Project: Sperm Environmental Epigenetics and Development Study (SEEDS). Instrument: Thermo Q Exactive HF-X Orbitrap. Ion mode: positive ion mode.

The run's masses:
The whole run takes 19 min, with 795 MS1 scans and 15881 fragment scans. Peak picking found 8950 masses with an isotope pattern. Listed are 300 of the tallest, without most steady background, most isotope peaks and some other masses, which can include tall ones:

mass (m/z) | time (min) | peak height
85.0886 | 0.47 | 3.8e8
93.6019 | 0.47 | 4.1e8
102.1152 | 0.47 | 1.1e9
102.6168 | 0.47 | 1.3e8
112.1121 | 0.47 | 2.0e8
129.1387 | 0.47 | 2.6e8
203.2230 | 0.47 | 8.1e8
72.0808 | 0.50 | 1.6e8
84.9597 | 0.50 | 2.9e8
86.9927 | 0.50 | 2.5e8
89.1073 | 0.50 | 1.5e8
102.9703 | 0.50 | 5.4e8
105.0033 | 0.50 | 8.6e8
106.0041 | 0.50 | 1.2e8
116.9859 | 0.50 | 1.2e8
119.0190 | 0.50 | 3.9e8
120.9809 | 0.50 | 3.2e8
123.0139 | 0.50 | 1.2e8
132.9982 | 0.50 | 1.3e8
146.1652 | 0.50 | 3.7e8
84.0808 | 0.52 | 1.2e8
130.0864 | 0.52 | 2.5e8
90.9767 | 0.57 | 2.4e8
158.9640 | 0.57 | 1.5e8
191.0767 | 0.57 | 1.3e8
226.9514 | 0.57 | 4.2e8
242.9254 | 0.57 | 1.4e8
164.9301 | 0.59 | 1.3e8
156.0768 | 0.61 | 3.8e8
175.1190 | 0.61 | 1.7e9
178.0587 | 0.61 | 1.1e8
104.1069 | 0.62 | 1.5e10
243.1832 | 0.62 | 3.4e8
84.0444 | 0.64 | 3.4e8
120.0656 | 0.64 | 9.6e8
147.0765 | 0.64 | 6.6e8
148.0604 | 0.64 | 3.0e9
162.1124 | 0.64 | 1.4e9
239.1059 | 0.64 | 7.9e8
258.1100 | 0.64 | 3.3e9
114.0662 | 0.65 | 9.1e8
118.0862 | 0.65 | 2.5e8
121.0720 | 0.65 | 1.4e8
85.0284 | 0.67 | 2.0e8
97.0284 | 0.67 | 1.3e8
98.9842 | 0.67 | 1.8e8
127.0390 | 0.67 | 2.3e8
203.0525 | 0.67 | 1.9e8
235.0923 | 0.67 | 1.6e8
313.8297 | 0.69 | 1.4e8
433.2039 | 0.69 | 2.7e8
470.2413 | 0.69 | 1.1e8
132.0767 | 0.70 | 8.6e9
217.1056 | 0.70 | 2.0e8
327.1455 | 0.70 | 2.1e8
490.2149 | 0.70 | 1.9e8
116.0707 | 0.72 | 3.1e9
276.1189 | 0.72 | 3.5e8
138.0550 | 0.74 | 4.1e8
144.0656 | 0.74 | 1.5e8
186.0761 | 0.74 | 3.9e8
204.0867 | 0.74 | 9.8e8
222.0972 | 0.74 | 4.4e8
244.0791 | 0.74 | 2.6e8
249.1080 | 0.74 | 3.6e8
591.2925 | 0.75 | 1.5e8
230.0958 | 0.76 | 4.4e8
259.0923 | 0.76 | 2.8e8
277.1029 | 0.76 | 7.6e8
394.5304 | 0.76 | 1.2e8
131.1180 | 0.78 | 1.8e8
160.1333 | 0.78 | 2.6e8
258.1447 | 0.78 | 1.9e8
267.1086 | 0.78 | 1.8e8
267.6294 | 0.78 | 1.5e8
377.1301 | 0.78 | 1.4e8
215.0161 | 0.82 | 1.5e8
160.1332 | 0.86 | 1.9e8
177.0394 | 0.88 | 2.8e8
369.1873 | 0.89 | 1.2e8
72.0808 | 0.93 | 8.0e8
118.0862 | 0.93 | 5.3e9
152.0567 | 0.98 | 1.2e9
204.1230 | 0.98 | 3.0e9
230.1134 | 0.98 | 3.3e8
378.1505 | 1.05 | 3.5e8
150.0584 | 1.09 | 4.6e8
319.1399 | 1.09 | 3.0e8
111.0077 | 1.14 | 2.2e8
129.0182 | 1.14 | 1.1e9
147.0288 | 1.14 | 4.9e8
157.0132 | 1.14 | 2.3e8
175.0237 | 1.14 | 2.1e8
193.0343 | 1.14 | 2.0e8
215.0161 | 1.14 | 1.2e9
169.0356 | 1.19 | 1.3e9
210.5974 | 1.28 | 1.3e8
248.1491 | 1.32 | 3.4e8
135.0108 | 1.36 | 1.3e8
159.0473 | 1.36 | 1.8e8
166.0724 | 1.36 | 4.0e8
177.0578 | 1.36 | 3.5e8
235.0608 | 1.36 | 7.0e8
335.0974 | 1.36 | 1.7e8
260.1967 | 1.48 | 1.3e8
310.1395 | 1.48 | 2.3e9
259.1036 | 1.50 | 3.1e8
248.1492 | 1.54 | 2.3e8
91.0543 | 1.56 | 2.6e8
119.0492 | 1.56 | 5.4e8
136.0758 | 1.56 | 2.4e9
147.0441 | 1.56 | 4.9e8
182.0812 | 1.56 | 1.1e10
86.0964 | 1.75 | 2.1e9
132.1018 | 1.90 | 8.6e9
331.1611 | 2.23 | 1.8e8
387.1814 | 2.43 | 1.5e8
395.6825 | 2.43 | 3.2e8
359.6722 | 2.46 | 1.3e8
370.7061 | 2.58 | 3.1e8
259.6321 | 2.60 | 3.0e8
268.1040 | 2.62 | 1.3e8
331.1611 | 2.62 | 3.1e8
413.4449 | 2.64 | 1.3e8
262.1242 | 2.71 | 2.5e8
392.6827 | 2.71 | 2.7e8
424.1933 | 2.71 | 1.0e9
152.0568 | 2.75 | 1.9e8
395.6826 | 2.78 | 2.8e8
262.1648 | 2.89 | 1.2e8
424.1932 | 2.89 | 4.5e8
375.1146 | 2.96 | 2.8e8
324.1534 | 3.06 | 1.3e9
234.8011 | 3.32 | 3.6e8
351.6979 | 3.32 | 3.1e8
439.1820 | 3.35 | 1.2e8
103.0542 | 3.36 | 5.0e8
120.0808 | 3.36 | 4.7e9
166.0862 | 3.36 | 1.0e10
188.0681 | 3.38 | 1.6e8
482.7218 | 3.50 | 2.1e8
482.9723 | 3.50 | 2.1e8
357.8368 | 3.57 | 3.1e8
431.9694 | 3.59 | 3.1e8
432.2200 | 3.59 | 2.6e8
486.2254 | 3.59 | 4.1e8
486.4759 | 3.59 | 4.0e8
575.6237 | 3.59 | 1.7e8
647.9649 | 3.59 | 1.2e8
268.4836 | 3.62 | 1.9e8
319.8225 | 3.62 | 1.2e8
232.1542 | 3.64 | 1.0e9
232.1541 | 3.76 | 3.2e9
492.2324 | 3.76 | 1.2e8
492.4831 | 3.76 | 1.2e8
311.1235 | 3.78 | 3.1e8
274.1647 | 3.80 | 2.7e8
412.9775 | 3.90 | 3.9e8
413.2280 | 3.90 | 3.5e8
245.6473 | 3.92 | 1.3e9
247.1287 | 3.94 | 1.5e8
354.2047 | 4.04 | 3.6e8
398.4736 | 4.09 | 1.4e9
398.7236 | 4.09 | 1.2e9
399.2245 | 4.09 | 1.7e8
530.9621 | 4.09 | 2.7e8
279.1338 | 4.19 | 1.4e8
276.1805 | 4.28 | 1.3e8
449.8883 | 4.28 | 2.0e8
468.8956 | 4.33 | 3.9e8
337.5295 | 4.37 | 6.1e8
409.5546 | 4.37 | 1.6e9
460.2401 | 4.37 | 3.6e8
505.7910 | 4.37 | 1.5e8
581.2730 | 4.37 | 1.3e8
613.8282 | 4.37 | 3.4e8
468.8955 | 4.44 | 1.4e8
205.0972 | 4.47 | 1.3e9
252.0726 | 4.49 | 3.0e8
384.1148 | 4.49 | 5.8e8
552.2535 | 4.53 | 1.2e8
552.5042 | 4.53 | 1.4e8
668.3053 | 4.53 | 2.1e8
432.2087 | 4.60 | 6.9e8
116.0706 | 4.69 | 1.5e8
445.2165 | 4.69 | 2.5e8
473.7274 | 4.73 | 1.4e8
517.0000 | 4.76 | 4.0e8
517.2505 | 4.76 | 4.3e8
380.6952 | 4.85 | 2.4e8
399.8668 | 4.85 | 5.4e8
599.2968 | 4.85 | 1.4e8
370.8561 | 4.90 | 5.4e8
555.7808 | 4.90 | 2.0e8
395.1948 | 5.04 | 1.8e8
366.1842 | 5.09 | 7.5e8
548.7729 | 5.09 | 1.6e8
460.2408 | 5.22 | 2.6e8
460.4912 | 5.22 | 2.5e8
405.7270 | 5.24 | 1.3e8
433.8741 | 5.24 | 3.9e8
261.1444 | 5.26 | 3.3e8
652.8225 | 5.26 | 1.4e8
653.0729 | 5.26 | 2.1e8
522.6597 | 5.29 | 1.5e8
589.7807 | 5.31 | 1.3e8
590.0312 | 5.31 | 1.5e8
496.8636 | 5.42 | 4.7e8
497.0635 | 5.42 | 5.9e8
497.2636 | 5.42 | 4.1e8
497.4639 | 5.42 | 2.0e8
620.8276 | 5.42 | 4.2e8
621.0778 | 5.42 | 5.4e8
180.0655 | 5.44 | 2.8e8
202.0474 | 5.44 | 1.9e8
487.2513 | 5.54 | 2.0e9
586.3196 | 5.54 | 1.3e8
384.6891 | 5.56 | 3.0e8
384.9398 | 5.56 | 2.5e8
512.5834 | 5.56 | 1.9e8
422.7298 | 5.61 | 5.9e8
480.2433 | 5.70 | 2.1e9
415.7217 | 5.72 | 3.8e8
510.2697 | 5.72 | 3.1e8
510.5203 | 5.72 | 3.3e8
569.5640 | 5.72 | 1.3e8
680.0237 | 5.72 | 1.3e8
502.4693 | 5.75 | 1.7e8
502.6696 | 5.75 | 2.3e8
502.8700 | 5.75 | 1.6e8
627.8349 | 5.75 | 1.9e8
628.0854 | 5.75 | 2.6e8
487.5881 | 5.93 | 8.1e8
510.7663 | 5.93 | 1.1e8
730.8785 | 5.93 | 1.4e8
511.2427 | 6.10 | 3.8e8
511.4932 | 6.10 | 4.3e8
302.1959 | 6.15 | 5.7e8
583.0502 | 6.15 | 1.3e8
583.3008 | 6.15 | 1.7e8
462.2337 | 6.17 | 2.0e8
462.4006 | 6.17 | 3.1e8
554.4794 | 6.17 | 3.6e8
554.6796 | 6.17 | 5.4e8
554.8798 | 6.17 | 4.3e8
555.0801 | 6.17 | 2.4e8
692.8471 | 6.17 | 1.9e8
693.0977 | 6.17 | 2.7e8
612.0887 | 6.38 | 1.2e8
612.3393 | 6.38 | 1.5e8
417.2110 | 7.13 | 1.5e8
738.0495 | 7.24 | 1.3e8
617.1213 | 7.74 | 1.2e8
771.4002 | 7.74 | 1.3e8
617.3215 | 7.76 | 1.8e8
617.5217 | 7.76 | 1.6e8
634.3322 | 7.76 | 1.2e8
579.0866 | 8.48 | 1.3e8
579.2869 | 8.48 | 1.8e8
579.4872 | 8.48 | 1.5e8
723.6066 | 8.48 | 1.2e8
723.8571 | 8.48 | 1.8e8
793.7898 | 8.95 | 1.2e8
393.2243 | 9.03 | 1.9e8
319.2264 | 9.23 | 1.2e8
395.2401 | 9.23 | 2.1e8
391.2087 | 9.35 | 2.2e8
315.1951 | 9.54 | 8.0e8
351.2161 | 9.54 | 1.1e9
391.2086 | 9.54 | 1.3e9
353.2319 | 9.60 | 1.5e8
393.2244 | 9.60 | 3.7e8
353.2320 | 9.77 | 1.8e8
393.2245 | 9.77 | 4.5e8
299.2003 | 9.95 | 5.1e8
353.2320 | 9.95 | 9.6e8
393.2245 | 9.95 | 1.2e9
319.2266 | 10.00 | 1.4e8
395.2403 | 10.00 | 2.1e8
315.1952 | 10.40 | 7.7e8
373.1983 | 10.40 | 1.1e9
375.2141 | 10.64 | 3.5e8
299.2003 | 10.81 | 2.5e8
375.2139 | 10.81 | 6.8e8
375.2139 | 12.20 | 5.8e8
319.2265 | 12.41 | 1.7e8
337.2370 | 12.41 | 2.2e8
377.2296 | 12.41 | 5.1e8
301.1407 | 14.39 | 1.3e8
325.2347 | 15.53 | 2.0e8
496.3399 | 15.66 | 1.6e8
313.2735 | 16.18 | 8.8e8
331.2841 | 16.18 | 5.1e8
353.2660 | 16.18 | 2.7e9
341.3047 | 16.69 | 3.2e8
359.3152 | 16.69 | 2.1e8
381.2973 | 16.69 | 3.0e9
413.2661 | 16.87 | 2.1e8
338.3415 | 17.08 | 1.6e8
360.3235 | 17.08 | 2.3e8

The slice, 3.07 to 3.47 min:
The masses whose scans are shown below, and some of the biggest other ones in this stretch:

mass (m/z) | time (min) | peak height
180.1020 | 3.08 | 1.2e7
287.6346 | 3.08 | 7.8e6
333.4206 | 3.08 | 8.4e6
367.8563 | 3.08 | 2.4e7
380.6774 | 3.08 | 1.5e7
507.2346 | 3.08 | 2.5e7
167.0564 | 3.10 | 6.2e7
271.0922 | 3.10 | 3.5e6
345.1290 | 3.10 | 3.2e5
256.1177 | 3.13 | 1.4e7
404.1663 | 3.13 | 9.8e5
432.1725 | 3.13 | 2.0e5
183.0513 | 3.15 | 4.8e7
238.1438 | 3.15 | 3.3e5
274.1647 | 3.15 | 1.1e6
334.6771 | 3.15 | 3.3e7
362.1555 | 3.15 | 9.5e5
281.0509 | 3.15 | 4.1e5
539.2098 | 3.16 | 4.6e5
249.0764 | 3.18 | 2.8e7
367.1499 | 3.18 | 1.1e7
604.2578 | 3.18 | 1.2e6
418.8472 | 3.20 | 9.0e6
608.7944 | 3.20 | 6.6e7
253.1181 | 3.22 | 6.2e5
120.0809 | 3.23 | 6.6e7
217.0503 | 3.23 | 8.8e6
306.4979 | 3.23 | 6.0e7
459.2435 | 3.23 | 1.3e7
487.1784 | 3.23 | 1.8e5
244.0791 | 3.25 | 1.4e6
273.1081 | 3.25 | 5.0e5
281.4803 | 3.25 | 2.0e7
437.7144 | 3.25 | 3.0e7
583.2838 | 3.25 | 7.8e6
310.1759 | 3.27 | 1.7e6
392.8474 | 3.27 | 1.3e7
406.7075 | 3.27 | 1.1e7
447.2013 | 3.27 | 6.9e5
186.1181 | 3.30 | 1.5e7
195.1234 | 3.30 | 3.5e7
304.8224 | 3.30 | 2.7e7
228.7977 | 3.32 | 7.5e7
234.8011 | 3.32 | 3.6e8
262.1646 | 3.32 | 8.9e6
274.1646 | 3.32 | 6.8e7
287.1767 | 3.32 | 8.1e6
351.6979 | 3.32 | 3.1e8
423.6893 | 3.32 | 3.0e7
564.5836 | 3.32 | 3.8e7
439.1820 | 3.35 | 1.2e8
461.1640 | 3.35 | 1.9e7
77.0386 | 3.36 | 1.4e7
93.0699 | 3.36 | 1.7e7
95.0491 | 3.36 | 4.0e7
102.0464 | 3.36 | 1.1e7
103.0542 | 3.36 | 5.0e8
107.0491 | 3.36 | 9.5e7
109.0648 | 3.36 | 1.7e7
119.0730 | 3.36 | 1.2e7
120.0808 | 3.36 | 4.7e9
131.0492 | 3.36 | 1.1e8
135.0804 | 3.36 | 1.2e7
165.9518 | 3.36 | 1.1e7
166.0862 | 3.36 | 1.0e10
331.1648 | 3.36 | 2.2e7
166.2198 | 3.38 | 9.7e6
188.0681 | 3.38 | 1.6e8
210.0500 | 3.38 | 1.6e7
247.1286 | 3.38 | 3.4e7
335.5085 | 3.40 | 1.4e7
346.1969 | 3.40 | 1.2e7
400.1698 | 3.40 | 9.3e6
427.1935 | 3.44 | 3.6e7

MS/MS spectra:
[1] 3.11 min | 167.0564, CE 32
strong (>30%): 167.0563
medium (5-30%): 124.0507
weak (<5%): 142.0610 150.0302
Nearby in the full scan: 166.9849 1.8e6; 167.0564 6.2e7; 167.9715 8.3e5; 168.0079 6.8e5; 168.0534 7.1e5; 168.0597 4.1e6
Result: Likely formula C6H6N4O2 ([M+H]+, ion C6H7N4O2+). (p = 0.99). Class: Imidazopyrimidines.
Possible structures for C6H6N4O2 [M+H]+ (probability): 7-methylxanthine, Cn1cnc2nc(O)nc(O)c21 (17%); 8-Methylxanthine, Cc1nc2[nH]c(=O)[nH]c(=O)c2[nH]1 (5%); 5-amino-3-methylimidazo[4,5-d][1,3]oxazin-7-one, Cn1cnc2c(=O)oc(N)nc21 (5%); 9-Methylxanthine, Cn1cnc2c(=O)[nH]c(=O)[nH]c21 (5%); something else (68%)
Fragment ions: 167.0563 C6H7N4O2+ precursor; 150.0302 C6H4N3O2+ (NH3 lost); 124.0507 C5H6N3O+ (HNCO lost)

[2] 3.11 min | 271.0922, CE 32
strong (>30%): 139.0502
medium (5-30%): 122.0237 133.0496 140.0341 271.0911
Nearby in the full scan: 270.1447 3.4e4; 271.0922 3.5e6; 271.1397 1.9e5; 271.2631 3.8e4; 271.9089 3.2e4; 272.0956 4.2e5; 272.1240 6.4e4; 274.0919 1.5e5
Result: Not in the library, but it fragments like 5-Methyluridine (Cc1cn(C2OC(CO)C(O)C2O)c(=O)[nH]c1=O) offset by +12.0000 = +C. Formula C11H14N2O6, [M+H]+. The formula is firmer than the structure.
Fragment ions: 271.0911 C11H15N2O6+ precursor; 139.0502 C6H7N2O2+ (C5H8O4 lost); 133.0496 C5H9O4+ (C6H6N2O2 lost); 122.0237 C6H4NO2+ (C5H11NO4 lost)

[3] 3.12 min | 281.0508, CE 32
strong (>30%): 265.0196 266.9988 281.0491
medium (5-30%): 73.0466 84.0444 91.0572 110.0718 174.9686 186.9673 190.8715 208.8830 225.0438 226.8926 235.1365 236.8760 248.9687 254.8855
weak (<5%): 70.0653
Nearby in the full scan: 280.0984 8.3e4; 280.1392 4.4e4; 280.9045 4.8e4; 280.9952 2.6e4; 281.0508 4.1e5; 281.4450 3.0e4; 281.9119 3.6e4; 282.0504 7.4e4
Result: Likely siloxane background ion. (p = 0.95)

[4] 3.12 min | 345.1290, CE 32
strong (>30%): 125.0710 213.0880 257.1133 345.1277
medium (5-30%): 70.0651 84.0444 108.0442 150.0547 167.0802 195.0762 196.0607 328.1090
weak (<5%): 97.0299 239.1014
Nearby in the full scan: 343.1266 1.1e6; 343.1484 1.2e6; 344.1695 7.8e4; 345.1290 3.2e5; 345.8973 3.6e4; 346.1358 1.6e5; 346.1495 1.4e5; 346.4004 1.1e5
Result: Ion formula C14H21N2O8+; adduct and structure open. (p = 0.94).
Fragment ions: 345.1277 C14H21N2O8+ precursor; 257.1133 C11H17N2O5+ (C3H4O3 lost); 213.0880 C9H13N2O4+ (C5H8O4 lost); 196.0607 C9H10NO4+ (C5H11NO4 lost); 195.0762 C9H11N2O3+ (C5H10O5 lost); 150.0547 C8H8NO2+ (C6H13NO6 lost); 125.0710 C6H9N2O+; 108.0442 C6H6NO+; 84.0444 C4H6NO+; 70.0651 C4H8N+

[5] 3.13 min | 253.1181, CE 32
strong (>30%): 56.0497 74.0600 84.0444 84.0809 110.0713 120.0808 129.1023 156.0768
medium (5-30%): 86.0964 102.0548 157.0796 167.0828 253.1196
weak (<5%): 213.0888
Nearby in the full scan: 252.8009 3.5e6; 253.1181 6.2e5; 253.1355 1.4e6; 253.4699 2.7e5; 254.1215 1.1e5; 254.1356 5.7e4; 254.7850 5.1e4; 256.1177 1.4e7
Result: Best ion formula, uncertain: C12H17N2O4+. (p = 0.71) Class: Carboxylic acids and derivatives. The spectrum may be mixed.
Fragment ions: 253.1196 C12H17N2O4+ precursor; 129.1023 C6H13N2O+ (C6H4O3 lost); 120.0808 C8H10N+ (C4H7NO4 lost); 102.0548 C4H8NO2+ (C8H9NO2 lost); 86.0964 C5H12N+ (C7H5NO4 lost); 84.0809 C5H10N+ (C7H7NO4 lost); 84.0444 C4H6NO+ (C8H11NO3 lost); 74.0600 C3H8NO+ (C9H9NO3 lost); 56.0497 C3H6N+ (C9H11NO4 lost)

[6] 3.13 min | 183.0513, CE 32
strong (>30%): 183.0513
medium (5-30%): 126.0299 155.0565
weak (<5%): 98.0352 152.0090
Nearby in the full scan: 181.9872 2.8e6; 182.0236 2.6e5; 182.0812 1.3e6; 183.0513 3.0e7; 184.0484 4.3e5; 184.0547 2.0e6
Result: Likely formula C6H6N4O3 ([M+H]+, ion C6H7N4O3+). (p = 0.99).
Possible structures for C6H6N4O3 [M+H]+ (probability): 1-methyluric acid, Cn1c(=O)[nH]c2[nH]c(=O)[nH]c2c1=O (37%); 3-methyl-4,9-dihydropurine-2,6,8-trione, CN1C(=O)NC(=O)C2=NC(=O)NC21 (28%); CN1C(=O)NC(=N)C(=NC=O)C1=O (17%); 2-methoxy-7,9-dihydro-1H-purine-6,8-dione, COc1nc2[nH]c(=O)[nH]c2c(=O)[nH]1 (8%); something else (10%)
Fragment ions: 183.0513 C6H7N4O3+ precursor; 155.0565 C5H7N4O2+ (CO lost); 126.0299 C4H4N3O2+ (C2H3NO lost); 98.0352 C3H4N3O+ (C3H3NO2 lost)

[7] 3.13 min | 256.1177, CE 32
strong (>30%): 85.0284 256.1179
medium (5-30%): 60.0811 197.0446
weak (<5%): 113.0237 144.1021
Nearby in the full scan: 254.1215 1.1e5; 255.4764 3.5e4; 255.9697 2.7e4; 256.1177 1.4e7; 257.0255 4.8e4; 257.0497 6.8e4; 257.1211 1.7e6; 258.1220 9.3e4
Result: Ion formula C12H18NO5+; adduct and structure open. (p = 0.99).
Fragment ions: 256.1179 C12H18NO5+ precursor; 197.0446 C9H9O5+ (C3H9N lost); 144.1021 C7H14NO2+ (C5H4O3 lost); 113.0237 C5H5O3+ (C7H13NO2 lost); 85.0284 C4H5O2+ (C8H13NO3 lost); 60.0811 C3H10N+ (C9H8O5 lost)

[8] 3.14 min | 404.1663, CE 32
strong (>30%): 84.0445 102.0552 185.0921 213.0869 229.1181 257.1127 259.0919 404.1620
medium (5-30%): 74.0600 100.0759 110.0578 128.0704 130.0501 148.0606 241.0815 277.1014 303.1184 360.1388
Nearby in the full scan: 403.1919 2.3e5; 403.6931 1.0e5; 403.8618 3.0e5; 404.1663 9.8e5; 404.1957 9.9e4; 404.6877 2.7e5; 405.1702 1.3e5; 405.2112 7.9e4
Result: Likely formula C16H25N3O9 ([M+H]+, ion C16H26N3O9+). (p = 0.77).
Fragment ions: 404.1620 C16H26N3O9+ precursor; 303.1184 C12H19N2O7+ (C4H7NO2 lost); 259.0919 C10H15N2O6+ (C6H11NO3 lost); 257.1127 C11H17N2O5+ (C5H9NO4 lost); 241.0815 C10H13N2O5+ (C6H13NO4 lost); 229.1181 C10H17N2O4+ (C6H9NO5 lost); 213.0869 C9H13N2O4+ (C7H13NO5 lost); 185.0921 C8H13N2O3+; 148.0606 C5H10NO4+; 130.0501 C5H8NO3+; 128.0704 C6H10NO2+; 102.0552 C4H8NO2+; 100.0759 C5H10NO+; 84.0445 C4H6NO+; 74.0600 C3H8NO+

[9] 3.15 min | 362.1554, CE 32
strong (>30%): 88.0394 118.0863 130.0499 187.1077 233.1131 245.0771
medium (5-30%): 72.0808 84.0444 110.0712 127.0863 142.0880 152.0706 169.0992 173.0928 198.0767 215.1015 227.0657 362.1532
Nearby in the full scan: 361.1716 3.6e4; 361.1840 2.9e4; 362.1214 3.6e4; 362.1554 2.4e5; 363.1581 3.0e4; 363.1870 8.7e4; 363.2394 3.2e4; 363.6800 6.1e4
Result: Likely formula C14H23N3O8 ([M+H]+, ion C14H24N3O8+). (p = 1.00). Class: Carboxylic acids and derivatives.
Possible structures for C14H23N3O8 [M+H]+ (probability): CC(C)C(NC(=O)C(CC(=O)O)NC(=O)CCC(N)C(=O)O)C(=O)O (in silico) (11%); something else (89%)
Fragment ions: 362.1532 C14H24N3O8+ precursor; 245.0771 C9H13N2O6+ (C5H11NO2 lost); 233.1131 C9H17N2O5+ (C5H7NO3 lost); 227.0657 C9H11N2O5+ (C5H13NO3 lost); 198.0767 C9H12NO4+ (C5H12N2O4 lost); 187.1077 C8H15N2O3+ (C6H9NO5 lost); 173.0928 C7H13N2O3+ (C7H11NO5 lost); 152.0706 C8H10NO2+; 130.0499 C5H8NO3+; 127.0863 C6H11N2O+; 118.0863 C5H12NO2+; 110.0712 C5H8N3+; 88.0394 C3H6NO2+; 84.0444 C4H6NO+; 72.0808 C4H10N+

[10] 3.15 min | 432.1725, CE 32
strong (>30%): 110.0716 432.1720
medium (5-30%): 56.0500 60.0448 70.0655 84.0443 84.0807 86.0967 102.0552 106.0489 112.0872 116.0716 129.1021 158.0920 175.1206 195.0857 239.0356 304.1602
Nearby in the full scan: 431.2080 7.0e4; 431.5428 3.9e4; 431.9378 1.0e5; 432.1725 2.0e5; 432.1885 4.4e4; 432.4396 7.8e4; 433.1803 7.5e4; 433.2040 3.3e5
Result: Likely formula C16H25N5O9 ([M+H]+, ion C16H26N5O9+). (p = 0.92) Class: Carboxylic acids and derivatives. This scan alone may not settle the call. The spectrum may be mixed.
Fragment ions: 432.1720 C16H26N5O9+ precursor; 195.0857 C7H15O6+; 158.0920 C6H12N3O2+; 129.1021 C6H13N2O+; 116.0716 C5H10NO2+; 112.0872 C5H10N3+; 110.0716 C5H8N3+; 102.0552 C4H8NO2+; 86.0967 C5H12N+; 84.0807 C5H10N+; 84.0443 C4H6NO+; 70.0655 C4H8N+; 60.0448 C2H6NO+; 56.0500 C3H6N+

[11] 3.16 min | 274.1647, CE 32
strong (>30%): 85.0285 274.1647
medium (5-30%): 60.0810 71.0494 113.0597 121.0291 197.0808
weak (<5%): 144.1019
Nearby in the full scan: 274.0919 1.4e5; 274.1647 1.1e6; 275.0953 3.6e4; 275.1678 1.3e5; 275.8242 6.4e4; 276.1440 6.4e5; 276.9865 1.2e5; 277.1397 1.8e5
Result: CAR 6:1;O, C13H23NO5, [M+H]+; acylcarnitine by its class-specific fragments. Only the carbons, unsaturation and extra oxygens of the chain are known.
Fragment ions: 274.1647 C13H24NO5+ precursor; 197.0808 C10H13O4+; 144.1019 C7H14NO2+ (C6H10O3 lost); 121.0291 C7H5O2+; 113.0597 C6H9O2+ (C7H15NO3 lost); 85.0285 C4H5O2+ (C9H19NO3 lost); 71.0494 C4H7O+; 60.0810 C3H10N+

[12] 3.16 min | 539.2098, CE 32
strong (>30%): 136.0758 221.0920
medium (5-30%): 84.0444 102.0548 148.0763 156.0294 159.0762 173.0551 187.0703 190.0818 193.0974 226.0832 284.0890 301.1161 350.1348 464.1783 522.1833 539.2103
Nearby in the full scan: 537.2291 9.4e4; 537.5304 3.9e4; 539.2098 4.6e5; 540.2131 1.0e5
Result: Likely formula C22H30N6O10 ([M+H]+, ion C22H31N6O10+). (p = 0.98). Class: Polypeptides.
Possible structures for C22H30N6O10 [M+H]+ (probability): NC(=O)CC(NC(=O)C(CCC(=O)O)NC(=O)CNC(=O)C(N)Cc1ccc(O)cc1)C(=O)NCC(=O)O (in silico) (19%); something else (81%)
Fragment ions: 539.2103 C22H31N6O10+ precursor; 522.1833 C22H28N5O10+ (NH3 lost); 464.1783 C20H26N5O8+ (C2H5NO2 lost); 350.1348 C16H20N3O6+ (C6H11N3O4 lost); 284.0890 C13H16O7+•; 226.0832 C9H12N3O4+; 221.0920 C11H13N2O3+; 193.0974 C10H13N2O2+; 190.0818 C6H12N3O4+; 187.0703 C5H9N5O3+•; 173.0551 C6H9N2O4+; 159.0762 C6H11N2O3+; 156.0294 C6H6NO4+; 148.0763 C9H10NO+; 136.0758 C8H10NO+; 102.0548 C4H8NO2+; 84.0444 C4H6NO+

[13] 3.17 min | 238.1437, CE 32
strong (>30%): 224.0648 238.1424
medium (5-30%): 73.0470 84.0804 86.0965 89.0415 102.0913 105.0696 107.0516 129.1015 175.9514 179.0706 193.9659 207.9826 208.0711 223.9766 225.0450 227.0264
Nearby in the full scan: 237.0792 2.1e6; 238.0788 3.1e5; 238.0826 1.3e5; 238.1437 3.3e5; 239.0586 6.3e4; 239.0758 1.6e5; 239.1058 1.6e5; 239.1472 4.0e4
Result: Low-mass fragments fit 105.0696 C8H9+, 102.0913 C5H12NO+, 86.0965 C5H12N+, 84.0804 C5H10N+. The spectrum may be mixed.

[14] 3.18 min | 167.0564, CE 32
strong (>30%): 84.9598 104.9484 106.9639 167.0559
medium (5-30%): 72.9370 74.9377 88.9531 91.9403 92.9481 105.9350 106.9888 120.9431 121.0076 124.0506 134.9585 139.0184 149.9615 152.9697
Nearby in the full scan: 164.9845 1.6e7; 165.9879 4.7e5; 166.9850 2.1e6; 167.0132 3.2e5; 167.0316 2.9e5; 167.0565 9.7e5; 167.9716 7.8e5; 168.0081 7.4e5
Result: Likely inorganic or metal-containing ion. (p = 0.80) The spectrum may be mixed.

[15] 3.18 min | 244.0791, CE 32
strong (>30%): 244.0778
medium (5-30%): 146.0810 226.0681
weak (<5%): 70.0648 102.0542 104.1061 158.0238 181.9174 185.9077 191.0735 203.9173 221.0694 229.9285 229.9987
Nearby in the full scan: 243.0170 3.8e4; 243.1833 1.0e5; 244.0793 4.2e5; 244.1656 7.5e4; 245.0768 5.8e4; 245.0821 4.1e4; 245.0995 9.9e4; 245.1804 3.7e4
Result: Formula candidates: C8H15NNaO6+ 0.58. If right, neutral C8H15NO6, [M+Na]+. Under C8H15NNaO6+: fragment formulas: 226.0681 C8H13NNaO5+, 146.0810 C6H12NO3+, 104.1061 C5H14NO+, 102.0542 C4H8NO2+, 70.0648 C4H8N+. Precursor loses H2O to 226.0681.

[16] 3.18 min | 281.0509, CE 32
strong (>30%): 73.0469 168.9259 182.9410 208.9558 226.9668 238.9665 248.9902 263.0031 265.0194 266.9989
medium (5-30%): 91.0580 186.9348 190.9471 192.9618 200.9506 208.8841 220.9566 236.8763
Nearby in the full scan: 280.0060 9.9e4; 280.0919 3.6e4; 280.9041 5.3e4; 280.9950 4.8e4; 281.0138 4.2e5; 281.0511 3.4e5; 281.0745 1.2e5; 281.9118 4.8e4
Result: Likely inorganic or metal-containing ion. (p = 0.80) The spectrum may be mixed.

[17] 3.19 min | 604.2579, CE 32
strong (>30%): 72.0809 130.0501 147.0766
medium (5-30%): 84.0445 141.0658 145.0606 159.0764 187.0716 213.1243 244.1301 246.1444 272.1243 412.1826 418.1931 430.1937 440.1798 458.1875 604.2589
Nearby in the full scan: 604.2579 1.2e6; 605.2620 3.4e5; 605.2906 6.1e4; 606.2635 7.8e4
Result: Likely formula C23H37N7O12 ([M+H]+, ion C23H38N7O12+). (p = 0.97). Class: Polypeptides.
Fragment ions: 604.2589 C23H38N7O12+ precursor; 458.1875 C18H28N5O9+ (C5H10N2O3 lost); 272.1243 C11H18N3O5+; 246.1444 C10H20N3O4+; 213.1243 C10H17N2O3+; 187.0716 C7H11N2O4+; 159.0764 C6H11N2O3+; 147.0766 C5H11N2O3+; 145.0606 C5H9N2O3+; 141.0658 C6H9N2O2+; 130.0501 C5H8NO3+; 84.0445 C4H6NO+; 72.0809 C4H10N+

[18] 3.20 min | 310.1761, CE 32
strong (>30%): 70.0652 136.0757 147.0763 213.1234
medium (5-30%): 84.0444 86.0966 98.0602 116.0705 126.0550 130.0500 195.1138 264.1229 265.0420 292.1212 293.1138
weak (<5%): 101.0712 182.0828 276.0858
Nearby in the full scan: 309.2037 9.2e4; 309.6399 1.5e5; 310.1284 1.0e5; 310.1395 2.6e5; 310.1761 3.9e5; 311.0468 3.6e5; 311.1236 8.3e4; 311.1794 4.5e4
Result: Formula candidates: C15H24N3O4+ 0.67. If right, neutral C15H23N3O4, [M+H]+. Under C15H24N3O4+: peaks explained: 264.1229 C14H18NO4+, 213.1234 C10H17N2O3+, 195.1138 C10H15N2O2+, 147.0763 C5H11N2O3+, 136.0757 C8H10NO+, 130.0500 C5H8NO3+, 126.0550 C6H8NO2+, 116.0705 C5H10NO2+, 101.0712 C4H9N2O+, 98.0602 C5H8NO+, 86.0966 C5H12N+, 84.0444 C4H6NO+, 70.0652 C4H8N+. The spectrum may be mixed.

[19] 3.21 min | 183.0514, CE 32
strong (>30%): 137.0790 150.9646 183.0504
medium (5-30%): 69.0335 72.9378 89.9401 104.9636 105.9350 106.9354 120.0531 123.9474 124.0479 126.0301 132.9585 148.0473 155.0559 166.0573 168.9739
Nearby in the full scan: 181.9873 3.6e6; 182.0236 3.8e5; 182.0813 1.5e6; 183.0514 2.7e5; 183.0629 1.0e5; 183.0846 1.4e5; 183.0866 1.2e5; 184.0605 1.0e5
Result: Ion formula C6H7N4O3+; adduct and structure open. This scan alone may not settle the call. The spectrum may be mixed.

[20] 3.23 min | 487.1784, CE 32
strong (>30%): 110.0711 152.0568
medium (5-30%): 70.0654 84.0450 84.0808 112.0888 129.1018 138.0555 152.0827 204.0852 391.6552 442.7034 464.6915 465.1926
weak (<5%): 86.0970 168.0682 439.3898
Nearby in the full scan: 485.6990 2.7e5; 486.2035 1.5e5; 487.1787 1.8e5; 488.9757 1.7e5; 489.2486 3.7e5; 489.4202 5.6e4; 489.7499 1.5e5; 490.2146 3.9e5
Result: Low-mass fragments fit 138.0555 C7H8NO2+, 110.0711 C5H8N3+, 84.0808 C5H10N+, 84.0450 C4H6NO+, 70.0654 C4H8N+. Often a marker: 110.0711 (histidine immonium); isomers are possible.

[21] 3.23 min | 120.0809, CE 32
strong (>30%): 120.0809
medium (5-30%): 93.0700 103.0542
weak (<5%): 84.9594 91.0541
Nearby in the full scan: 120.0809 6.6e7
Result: Ion formula C8H10N+; adduct and structure open. (p = 1.00).
Fragment ions: 120.0809 C8H10N+ precursor; 103.0542 C8H7+ (NH3 lost); 93.0700 C7H9+ (HCN lost); 91.0541 C7H7+ (CH3N lost)

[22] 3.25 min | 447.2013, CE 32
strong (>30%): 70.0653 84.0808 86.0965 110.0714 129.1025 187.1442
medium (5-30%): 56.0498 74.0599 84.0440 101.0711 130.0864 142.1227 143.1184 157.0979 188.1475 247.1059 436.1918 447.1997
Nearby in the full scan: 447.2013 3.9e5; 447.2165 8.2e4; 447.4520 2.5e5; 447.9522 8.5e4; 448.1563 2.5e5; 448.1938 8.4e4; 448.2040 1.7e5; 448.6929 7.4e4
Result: Low-mass fragments fit 143.1184 C7H15N2O+, 142.1227 C8H16NO+, 130.0864 C6H12NO2+, 129.1025 C6H13N2O+, 110.0714 C5H8N3+, 101.0711 C4H9N2O+, 86.0965 C5H12N+, 84.0808 C5H10N+, 84.0440 C4H6NO+, 74.0599 C3H8NO+, 70.0653 C4H8N+, 56.0498 C3H6N+. Often a marker: 110.0714 (histidine immonium), 86.0965 (leucine or isoleucine immonium), 84.0808 (lysine or pipecolate immonium); isomers are possible.

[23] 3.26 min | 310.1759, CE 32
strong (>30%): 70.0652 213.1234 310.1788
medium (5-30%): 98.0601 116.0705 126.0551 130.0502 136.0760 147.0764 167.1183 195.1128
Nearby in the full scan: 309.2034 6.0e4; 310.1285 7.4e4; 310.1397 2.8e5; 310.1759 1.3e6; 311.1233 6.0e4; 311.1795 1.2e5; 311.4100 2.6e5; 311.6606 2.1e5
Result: Formula candidates: C15H24N3O4+ 0.81. If right, neutral C15H23N3O4, [M+H]+. Under C15H24N3O4+: assigned product ions: 213.1234 C10H17N2O3+, 195.1128 C10H15N2O2+, 167.1183 C9H15N2O+, 147.0764 C5H11N2O3+, 136.0760 C8H10NO+, 130.0502 C5H8NO3+, 126.0551 C6H8NO2+, 116.0705 C5H10NO2+, 98.0601 C5H8NO+, 70.0652 C4H8N+.

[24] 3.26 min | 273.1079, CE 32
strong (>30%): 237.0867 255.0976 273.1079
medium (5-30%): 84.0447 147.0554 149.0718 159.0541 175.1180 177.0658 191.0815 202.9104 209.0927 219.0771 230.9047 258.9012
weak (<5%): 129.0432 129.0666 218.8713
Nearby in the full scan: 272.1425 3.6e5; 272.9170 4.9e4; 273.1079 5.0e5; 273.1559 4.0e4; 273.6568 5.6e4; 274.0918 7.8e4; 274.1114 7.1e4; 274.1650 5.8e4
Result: Best ion formula, uncertain: C11H17N2O6+. (p = 0.86).
Fragment ions: 273.1079 C11H17N2O6+ precursor; 255.0976 C11H15N2O5+ (H2O lost); 237.0867 C11H13N2O4+ (2 H2O lost); 219.0771 C11H11N2O3+ (3 H2O lost); 209.0927 C10H13N2O3+ (CH2O2 + H2O lost); 191.0815 C10H11N2O2+; 177.0658 C9H9N2O2+; 149.0718 C8H9N2O+ (C3H8O5 lost); 147.0554 C8H7N2O+; 129.0666 C5H9N2O2+ (C6H8O4 lost); 84.0447 C4H6NO+ (C7H11NO5 lost)

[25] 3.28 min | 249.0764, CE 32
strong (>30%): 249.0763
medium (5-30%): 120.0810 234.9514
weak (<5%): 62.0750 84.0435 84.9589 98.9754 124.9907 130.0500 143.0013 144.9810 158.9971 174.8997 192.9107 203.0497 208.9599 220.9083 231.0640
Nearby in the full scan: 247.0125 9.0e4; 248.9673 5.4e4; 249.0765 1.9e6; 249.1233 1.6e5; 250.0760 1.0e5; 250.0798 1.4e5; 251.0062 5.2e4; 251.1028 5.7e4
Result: Low-mass fragments fit 130.0500 C5H8NO3+.

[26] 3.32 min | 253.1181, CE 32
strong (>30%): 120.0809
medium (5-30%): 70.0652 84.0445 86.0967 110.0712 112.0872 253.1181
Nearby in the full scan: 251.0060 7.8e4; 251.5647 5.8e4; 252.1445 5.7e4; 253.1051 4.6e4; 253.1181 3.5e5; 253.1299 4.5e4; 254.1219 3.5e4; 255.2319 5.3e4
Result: [M+H]+ of C12H16N2O4; a weak lead is H-Phe-Ser-OH, NC(Cc1ccccc1)C(=O)NC(CO)C(=O)O or something close to it. (p = 0.68). Class: Carboxylic acids and derivatives.
Fragment ions: 253.1181 C12H17N2O4+ precursor; 120.0809 C8H10N+ (C4H7NO4 lost); 86.0967 C5H12N+ (C7H5NO4 lost); 84.0445 C4H6NO+ (C8H11NO3 lost); 70.0652 C4H8N+ (C8H9NO4 lost)

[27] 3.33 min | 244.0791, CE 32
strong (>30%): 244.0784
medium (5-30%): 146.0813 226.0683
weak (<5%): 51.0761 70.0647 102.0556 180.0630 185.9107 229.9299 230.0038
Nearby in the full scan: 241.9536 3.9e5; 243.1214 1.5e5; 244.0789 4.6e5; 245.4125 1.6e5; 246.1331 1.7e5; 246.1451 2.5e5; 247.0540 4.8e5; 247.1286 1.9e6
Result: Likely formula C8H15NO6 ([M+Na]+, ion C8H15NNaO6+). (p = 0.71).
Fragment ions: 244.0784 C8H15NNaO6+ precursor; 226.0683 C8H13NNaO5+ (H2O lost); 180.0630 C7H11NNaO3+ (CH2O2 + H2O lost); 146.0813 C6H12NO3+ (C2H3NaO3 lost); 102.0556 C4H8NO2+ (C4H7NaO4 lost); 70.0647 C4H8N+ (C4H7NaO6 lost)

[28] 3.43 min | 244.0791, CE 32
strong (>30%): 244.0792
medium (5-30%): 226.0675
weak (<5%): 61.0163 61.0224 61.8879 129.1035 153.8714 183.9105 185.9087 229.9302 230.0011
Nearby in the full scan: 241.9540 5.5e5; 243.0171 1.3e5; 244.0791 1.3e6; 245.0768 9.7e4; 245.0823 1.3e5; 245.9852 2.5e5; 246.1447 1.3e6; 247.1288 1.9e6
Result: Ion formula C8H15NNaO6+; adduct and structure open. This scan alone may not settle the call.

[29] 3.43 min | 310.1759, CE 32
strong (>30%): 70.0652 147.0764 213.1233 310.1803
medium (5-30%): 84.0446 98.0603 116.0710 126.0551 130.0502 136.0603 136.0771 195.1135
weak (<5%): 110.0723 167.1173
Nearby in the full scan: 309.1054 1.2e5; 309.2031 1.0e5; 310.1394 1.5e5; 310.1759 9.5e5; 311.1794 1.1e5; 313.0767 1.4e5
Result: Formula candidates: C15H24N3O4+ 0.80. If right, neutral C15H23N3O4, [M+H]+. Under C15H24N3O4+: fragments: 213.1233 C10H17N2O3+, 195.1135 C10H15N2O2+, 167.1173 C9H15N2O+, 147.0764 C5H11N2O3+, 136.0603 C4H10NO4+, 130.0502 C5H8NO3+, 126.0551 C6H8NO2+, 116.0710 C5H10NO2+, 98.0603 C5H8NO+, 84.0446 C4H6NO+, 70.0652 C4H8N+.

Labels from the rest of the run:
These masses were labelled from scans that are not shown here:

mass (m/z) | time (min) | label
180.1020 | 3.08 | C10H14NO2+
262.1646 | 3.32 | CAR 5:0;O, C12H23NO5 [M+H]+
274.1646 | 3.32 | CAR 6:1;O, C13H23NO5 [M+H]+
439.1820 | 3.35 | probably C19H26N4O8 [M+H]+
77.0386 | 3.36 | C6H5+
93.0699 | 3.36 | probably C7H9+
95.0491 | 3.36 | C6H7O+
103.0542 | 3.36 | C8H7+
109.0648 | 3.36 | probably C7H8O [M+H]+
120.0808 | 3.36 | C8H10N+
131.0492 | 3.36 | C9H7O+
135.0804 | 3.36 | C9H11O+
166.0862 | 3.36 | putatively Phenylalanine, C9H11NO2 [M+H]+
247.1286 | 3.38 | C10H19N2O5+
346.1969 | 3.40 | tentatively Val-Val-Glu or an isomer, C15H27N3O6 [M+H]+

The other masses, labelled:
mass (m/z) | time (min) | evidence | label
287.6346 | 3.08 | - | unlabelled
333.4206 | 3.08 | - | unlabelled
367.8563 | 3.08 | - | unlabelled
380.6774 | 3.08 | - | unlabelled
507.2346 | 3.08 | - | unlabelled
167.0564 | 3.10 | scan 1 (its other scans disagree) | probably C6H6N4O2 [M+H]+
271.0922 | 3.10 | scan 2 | probably C11H14N2O6 [M+H]+
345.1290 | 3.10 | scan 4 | C14H21N2O8+
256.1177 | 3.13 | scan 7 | C12H18NO5+
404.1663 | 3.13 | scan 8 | probably C16H25N3O9 [M+H]+
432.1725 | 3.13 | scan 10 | probably C16H25N5O9 [M+H]+ (the spectrum may be mixed)
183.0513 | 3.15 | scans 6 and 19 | probably C6H6N4O3 [M+H]+
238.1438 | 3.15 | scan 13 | unlabelled
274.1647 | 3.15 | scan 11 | CAR 6:1;O, C13H23NO5 [M+H]+
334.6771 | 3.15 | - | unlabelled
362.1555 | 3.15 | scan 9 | probably C14H23N3O8 [M+H]+
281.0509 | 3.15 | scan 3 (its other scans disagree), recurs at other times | probably a siloxane background ion (perhaps background, or a peak's tail)
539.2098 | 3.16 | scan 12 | probably C22H30N6O10 [M+H]+
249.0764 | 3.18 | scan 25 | unlabelled
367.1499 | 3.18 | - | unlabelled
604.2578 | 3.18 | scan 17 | probably C23H37N7O12 [M+H]+
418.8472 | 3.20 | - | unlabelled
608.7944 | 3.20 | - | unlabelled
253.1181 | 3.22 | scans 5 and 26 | tentatively H-Phe-Ser-OH or an isomer, C12H16N2O4 [M+H]+
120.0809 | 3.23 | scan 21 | C8H10N+
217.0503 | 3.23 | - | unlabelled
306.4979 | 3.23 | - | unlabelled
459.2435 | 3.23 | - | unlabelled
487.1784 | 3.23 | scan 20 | unlabelled
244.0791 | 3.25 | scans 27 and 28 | probably C8H15NO6 [M+Na]+
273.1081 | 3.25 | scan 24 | tentatively C11H17N2O6+
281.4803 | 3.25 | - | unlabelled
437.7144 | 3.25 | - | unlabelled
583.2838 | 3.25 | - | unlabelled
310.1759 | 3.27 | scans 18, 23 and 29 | unlabelled
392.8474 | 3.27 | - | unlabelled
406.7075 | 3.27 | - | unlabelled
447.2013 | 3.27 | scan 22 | unlabelled
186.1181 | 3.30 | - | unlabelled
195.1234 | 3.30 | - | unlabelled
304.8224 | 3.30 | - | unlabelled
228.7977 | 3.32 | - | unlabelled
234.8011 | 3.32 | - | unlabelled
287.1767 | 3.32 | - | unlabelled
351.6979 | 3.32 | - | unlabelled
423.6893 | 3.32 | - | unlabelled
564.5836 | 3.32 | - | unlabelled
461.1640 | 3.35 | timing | probably [M+Na]+ of the molecule that gives 439.1820 (C19H26N4O8)
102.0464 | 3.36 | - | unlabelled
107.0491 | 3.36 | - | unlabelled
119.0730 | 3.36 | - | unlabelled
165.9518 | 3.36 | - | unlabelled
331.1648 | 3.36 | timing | probably [2M+H]+ of the molecule that gives 166.0862 (putatively Phenylalanine)
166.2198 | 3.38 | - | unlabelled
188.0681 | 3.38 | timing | probably [M+Na]+ of the molecule that gives 166.0862 (putatively Phenylalanine)
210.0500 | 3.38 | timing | probably [M+2Na-H]+ of the molecule that gives 166.0862 (putatively Phenylalanine)
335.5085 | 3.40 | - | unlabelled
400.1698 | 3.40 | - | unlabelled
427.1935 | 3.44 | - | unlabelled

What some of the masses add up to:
- At 3.35 min, 2 masses probably come from one molecule, C19H26N4O8: 439.1820 [M+H]+ and 461.1640 [M+Na]+.
- At 3.36 min, 4 masses probably come from one molecule, putatively Phenylalanine (C9H11NO2): 166.0862 [M+H]+, 188.0681 [M+Na]+, 210.0500 [M+2Na-H]+ and 331.1648 [2M+H]+.